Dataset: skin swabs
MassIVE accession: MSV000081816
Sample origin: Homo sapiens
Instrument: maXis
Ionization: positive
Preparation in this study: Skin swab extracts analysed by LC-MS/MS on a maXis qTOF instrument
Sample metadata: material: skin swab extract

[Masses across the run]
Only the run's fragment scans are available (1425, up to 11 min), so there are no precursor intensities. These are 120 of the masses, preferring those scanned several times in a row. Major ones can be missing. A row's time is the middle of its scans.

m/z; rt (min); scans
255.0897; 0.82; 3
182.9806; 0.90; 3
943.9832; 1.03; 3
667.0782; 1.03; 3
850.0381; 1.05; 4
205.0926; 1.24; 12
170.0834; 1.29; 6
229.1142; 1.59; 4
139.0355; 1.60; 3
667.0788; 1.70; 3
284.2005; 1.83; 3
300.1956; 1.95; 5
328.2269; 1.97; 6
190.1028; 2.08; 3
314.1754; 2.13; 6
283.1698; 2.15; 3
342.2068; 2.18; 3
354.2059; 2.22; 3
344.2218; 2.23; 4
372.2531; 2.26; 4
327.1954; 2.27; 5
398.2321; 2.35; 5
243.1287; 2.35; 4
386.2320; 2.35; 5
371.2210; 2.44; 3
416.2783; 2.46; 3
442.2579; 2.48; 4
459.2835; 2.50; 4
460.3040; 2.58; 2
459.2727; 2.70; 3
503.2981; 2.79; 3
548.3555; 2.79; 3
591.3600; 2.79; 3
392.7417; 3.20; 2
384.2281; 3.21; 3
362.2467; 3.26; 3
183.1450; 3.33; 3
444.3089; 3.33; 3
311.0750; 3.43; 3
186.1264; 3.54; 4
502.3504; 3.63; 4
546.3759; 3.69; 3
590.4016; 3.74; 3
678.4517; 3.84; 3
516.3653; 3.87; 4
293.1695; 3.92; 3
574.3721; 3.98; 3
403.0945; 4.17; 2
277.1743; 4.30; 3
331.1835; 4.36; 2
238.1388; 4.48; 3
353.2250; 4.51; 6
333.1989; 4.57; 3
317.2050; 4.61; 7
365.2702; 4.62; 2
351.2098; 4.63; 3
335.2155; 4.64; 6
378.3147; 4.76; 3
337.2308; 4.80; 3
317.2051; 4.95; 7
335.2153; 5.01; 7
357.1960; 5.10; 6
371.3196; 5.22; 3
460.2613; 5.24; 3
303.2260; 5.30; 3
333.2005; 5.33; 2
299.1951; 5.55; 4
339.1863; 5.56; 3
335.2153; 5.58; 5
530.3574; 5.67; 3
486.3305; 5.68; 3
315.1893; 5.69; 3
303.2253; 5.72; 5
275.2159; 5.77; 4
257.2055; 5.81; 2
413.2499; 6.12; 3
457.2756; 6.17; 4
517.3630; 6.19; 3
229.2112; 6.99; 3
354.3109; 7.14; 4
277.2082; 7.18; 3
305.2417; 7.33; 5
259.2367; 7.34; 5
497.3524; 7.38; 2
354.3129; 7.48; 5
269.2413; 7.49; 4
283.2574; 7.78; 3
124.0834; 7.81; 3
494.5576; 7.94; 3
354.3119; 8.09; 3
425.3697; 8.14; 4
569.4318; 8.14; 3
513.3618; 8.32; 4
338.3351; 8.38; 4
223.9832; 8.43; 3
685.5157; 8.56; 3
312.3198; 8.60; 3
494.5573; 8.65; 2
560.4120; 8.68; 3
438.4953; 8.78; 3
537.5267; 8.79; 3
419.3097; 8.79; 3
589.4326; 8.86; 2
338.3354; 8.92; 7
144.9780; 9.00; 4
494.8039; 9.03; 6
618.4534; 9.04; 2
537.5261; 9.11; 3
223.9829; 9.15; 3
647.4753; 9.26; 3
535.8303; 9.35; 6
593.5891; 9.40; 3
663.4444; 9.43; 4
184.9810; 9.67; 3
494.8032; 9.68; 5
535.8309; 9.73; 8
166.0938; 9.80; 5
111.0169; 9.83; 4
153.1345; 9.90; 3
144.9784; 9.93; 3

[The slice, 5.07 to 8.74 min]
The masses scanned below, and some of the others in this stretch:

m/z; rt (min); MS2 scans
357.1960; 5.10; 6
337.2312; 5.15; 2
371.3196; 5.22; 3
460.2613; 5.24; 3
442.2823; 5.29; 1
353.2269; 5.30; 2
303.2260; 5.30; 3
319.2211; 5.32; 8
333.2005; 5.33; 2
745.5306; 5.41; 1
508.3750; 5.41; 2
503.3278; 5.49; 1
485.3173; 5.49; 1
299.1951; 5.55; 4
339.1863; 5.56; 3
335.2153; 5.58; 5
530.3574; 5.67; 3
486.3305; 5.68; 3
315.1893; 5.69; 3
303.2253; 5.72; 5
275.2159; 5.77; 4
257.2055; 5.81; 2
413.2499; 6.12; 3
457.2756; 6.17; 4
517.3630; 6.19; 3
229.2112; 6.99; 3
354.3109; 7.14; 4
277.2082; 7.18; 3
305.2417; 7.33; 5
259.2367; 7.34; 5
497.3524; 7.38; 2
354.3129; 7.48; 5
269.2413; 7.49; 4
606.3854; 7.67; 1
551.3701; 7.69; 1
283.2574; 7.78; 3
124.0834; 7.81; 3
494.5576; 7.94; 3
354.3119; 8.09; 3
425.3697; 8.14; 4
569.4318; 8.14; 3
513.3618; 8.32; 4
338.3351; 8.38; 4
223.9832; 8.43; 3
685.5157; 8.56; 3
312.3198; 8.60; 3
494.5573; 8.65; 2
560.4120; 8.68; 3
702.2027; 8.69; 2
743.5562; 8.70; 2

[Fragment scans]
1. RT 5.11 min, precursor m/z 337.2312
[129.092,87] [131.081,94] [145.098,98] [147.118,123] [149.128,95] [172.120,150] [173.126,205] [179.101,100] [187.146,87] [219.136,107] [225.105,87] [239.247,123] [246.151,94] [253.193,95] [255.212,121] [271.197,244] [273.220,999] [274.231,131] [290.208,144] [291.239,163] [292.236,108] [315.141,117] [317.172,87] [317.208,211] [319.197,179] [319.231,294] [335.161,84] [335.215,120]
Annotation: Best ion formula, uncertain: C20H31O4+. What was isolated is the M+2 isotope of that ion.

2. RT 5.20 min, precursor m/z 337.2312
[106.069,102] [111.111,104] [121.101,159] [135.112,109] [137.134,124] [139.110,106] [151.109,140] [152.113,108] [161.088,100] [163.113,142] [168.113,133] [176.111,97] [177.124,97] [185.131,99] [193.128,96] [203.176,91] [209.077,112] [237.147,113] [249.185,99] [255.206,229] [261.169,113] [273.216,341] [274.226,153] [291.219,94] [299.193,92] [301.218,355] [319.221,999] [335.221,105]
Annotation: Best ion formula, uncertain: C20H31O4+. What was isolated is the M+2 isotope of that ion.

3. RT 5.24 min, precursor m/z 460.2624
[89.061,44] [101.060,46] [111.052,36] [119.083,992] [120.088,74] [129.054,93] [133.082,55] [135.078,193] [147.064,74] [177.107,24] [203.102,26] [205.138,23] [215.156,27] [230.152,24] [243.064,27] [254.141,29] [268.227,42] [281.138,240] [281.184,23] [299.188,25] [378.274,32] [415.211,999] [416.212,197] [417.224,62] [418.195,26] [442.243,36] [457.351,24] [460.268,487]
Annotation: Best ion formula, uncertain: C26H38NO6+.

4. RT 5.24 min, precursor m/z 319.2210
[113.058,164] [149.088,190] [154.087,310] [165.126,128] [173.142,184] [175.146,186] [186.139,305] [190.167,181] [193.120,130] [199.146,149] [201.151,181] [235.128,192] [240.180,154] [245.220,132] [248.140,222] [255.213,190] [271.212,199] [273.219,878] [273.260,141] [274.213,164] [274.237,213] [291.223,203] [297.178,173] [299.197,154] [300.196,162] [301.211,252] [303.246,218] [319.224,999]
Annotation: Best ion formula, uncertain: C20H29O3+. What was isolated is the M+2 isotope of that ion.

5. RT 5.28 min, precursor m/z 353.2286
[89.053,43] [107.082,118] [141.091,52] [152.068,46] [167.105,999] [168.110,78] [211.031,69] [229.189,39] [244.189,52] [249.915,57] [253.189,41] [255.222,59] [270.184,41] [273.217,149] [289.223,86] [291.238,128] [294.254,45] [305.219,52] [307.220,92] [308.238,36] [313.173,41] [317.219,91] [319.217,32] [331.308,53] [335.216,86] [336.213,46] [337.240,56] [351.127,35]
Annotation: Best ion formula, uncertain: C20H33O5+. This scan alone may not settle the call.
Annotated peaks:
- 141.091 = C8H13O2+
- 167.105 = C10H15O2+

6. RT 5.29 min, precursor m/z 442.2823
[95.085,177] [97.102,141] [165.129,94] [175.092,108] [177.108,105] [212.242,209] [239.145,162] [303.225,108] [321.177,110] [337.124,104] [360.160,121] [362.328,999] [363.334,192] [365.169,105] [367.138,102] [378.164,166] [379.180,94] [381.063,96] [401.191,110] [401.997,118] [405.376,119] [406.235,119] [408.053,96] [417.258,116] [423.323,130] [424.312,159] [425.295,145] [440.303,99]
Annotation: Losses from the precursor: SO3 to 362.328. Small ions: 165.129 C11H17O+, 97.102 C7H13+. No confident formula. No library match.

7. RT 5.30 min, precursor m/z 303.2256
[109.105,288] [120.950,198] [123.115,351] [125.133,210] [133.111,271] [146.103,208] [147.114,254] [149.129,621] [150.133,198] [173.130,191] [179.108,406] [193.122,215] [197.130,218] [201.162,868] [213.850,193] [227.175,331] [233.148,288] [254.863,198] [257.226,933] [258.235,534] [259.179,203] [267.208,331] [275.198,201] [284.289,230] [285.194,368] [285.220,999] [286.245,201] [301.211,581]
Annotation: Best ion formula, uncertain: C20H29O2+. What was isolated is the M+2 isotope of that ion.

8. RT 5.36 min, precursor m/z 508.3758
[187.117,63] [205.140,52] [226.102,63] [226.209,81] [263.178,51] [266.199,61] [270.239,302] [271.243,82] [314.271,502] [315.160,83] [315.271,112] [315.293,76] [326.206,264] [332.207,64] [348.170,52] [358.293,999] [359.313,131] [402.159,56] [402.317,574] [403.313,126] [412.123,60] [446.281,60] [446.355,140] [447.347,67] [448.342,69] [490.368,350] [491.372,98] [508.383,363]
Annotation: Best ion formula, uncertain: C28H55KNO4+. Another ion of the same compound would help confirm this.
Annotated peaks:
- 314.271 = C18H36NO3+
- 326.206 = C16H33KNO3+
- 358.293 = C20H40NO4+
- 359.313 = C21H43O4+
- 402.317 = C24H45KNO+
- 490.368 = C28H53KNO3+ (H2O lost)

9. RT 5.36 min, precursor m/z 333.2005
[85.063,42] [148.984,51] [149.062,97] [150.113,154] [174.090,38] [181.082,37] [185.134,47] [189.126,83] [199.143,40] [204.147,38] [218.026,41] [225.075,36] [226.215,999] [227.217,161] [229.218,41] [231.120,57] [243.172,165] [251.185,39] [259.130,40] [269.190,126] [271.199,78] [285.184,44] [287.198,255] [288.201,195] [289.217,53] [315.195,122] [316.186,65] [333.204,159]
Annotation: Candidate ion formulas, none certain: C15H29N2O6+, score 0.45. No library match.

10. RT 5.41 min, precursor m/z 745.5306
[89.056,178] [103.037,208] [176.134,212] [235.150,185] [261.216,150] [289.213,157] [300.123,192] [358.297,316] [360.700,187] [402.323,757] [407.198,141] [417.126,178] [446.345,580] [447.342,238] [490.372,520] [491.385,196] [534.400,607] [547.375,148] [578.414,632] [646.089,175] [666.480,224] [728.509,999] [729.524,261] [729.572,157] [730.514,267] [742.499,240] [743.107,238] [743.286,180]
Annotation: Losses from the precursor: NH3 to 728.509. Small ions: 103.037 C4H7O3+. No confident formula. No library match.

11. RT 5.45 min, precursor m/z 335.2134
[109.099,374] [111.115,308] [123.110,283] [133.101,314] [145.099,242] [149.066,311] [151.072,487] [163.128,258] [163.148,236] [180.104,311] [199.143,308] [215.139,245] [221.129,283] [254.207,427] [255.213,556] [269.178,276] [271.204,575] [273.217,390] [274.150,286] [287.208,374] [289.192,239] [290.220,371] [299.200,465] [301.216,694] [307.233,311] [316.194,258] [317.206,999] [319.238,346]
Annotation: Best ion formula, uncertain: C20H29O4+. What was isolated is the M+2 isotope of that ion.

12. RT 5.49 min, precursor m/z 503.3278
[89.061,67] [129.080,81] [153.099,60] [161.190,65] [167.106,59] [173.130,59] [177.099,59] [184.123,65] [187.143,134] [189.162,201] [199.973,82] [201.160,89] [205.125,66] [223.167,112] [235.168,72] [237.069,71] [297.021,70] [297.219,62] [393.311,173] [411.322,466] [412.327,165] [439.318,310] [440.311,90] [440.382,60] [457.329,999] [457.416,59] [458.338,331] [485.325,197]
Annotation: Small ions: 89.061 C4H9O2+. No confident formula. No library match.

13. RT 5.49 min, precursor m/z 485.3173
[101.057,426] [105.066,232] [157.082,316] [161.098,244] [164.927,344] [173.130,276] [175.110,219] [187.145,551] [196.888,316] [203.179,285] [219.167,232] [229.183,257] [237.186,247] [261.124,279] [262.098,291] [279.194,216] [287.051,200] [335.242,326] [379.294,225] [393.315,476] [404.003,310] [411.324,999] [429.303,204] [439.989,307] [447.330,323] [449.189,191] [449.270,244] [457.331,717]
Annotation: No confident formula. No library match.

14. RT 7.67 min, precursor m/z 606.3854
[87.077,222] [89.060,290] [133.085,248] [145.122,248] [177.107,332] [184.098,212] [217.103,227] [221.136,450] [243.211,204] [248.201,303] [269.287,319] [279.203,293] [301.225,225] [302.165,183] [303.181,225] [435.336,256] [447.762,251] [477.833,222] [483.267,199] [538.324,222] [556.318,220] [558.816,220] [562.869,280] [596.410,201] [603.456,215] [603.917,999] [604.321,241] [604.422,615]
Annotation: Losses from the precursor: C5H8 to 538.324. Small ions: 89.060 C4H9O2+. No confident formula. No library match.

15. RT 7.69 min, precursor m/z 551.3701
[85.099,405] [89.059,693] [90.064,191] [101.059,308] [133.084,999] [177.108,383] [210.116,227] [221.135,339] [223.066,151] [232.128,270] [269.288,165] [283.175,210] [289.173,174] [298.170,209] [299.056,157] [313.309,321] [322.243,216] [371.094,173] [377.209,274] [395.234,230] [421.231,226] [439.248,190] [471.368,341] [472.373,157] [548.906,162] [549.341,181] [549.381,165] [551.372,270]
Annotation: Small ions: 89.059 C4H9O2+, 85.099 C6H13+. No confident formula. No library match.

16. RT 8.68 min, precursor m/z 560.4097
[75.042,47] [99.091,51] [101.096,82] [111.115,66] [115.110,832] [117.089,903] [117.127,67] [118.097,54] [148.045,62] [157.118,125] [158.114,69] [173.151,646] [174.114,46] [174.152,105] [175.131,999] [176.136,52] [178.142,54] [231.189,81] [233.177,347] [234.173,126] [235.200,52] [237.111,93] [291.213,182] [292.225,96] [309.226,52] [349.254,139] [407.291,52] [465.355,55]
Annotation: Small ions: 118.097 C4H12N3O+, 117.127 C7H17O+, 111.115 C8H15+, 99.091 C5H11N2+. No confident formula. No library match.

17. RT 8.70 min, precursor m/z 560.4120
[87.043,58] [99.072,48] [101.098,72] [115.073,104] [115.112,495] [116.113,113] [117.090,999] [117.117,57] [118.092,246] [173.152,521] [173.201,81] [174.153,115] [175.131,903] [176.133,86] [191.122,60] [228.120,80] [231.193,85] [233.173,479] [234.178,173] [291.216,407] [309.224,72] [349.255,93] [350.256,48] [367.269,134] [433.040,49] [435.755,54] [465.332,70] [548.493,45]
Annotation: Small ions: 173.201 C10H25N2+, 87.043 C4H7O2+. No confident formula. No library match.

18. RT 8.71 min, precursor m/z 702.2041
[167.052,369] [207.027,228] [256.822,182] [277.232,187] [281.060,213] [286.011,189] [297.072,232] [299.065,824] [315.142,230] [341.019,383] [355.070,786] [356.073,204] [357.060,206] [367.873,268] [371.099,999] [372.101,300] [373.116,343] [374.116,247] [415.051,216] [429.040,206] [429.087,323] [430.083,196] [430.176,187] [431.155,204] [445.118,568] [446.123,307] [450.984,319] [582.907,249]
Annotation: Reads as siloxane background ion. This scan alone may not settle the call.

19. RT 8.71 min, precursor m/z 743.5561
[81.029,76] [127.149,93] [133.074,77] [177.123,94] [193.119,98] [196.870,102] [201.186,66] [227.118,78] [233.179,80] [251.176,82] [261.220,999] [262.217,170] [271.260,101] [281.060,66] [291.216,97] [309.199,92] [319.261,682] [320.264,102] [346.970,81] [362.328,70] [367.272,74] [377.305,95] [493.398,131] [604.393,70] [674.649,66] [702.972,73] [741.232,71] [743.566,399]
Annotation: Best ion formula, uncertain: C42H80O8P+. Another ion of the same compound would help confirm this.
Annotated peaks:
- 127.149 = C9H19+
- 201.186 = C12H25O2+
- 251.176 = C12H28O3P+
- 261.220 = C18H29O+
- 271.260 = C17H35O2+
- 291.216 = C15H31O5+
- 319.261 = C21H35O2+
- 377.305 = C24H41O3+
- 493.398 = C27H58O5P+
- 743.566 = C42H80O8P+ (precursor)

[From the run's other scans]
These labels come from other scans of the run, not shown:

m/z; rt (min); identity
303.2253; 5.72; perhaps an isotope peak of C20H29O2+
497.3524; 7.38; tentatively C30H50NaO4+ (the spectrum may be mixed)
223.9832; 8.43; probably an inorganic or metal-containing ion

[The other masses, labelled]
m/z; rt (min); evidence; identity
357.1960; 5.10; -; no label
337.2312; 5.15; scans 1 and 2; perhaps an isotope peak of C20H31O4+
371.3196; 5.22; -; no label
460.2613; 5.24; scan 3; tentatively C26H38NO6+
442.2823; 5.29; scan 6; no label
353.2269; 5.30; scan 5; tentatively C20H33O5+
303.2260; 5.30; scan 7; perhaps an isotope peak of C20H29O2+
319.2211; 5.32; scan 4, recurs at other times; perhaps an isotope peak of C20H29O3+ (perhaps background, or a peak's tail)
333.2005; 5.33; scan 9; no label
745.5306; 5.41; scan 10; no label
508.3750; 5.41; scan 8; tentatively C28H55KNO4+, in a PEG-type series, so probably a contaminant
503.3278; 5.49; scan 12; no label
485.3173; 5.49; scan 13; no label
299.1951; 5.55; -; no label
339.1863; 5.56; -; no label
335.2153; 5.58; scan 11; perhaps an isotope peak of C20H29O4+
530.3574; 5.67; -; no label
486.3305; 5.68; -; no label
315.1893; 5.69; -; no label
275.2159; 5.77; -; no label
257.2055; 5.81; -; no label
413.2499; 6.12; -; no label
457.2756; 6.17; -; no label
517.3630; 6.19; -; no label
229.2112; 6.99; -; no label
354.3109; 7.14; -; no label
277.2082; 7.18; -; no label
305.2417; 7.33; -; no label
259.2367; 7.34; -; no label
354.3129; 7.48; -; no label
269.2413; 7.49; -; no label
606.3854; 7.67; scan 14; no label
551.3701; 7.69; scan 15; no label
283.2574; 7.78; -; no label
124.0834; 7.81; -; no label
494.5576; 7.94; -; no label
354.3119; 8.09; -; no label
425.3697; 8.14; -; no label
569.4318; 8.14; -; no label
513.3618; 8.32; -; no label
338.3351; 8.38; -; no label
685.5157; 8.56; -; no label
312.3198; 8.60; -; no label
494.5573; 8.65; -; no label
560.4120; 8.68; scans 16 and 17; no label
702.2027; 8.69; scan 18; probably a siloxane background ion
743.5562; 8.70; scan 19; tentatively C42H80O8P+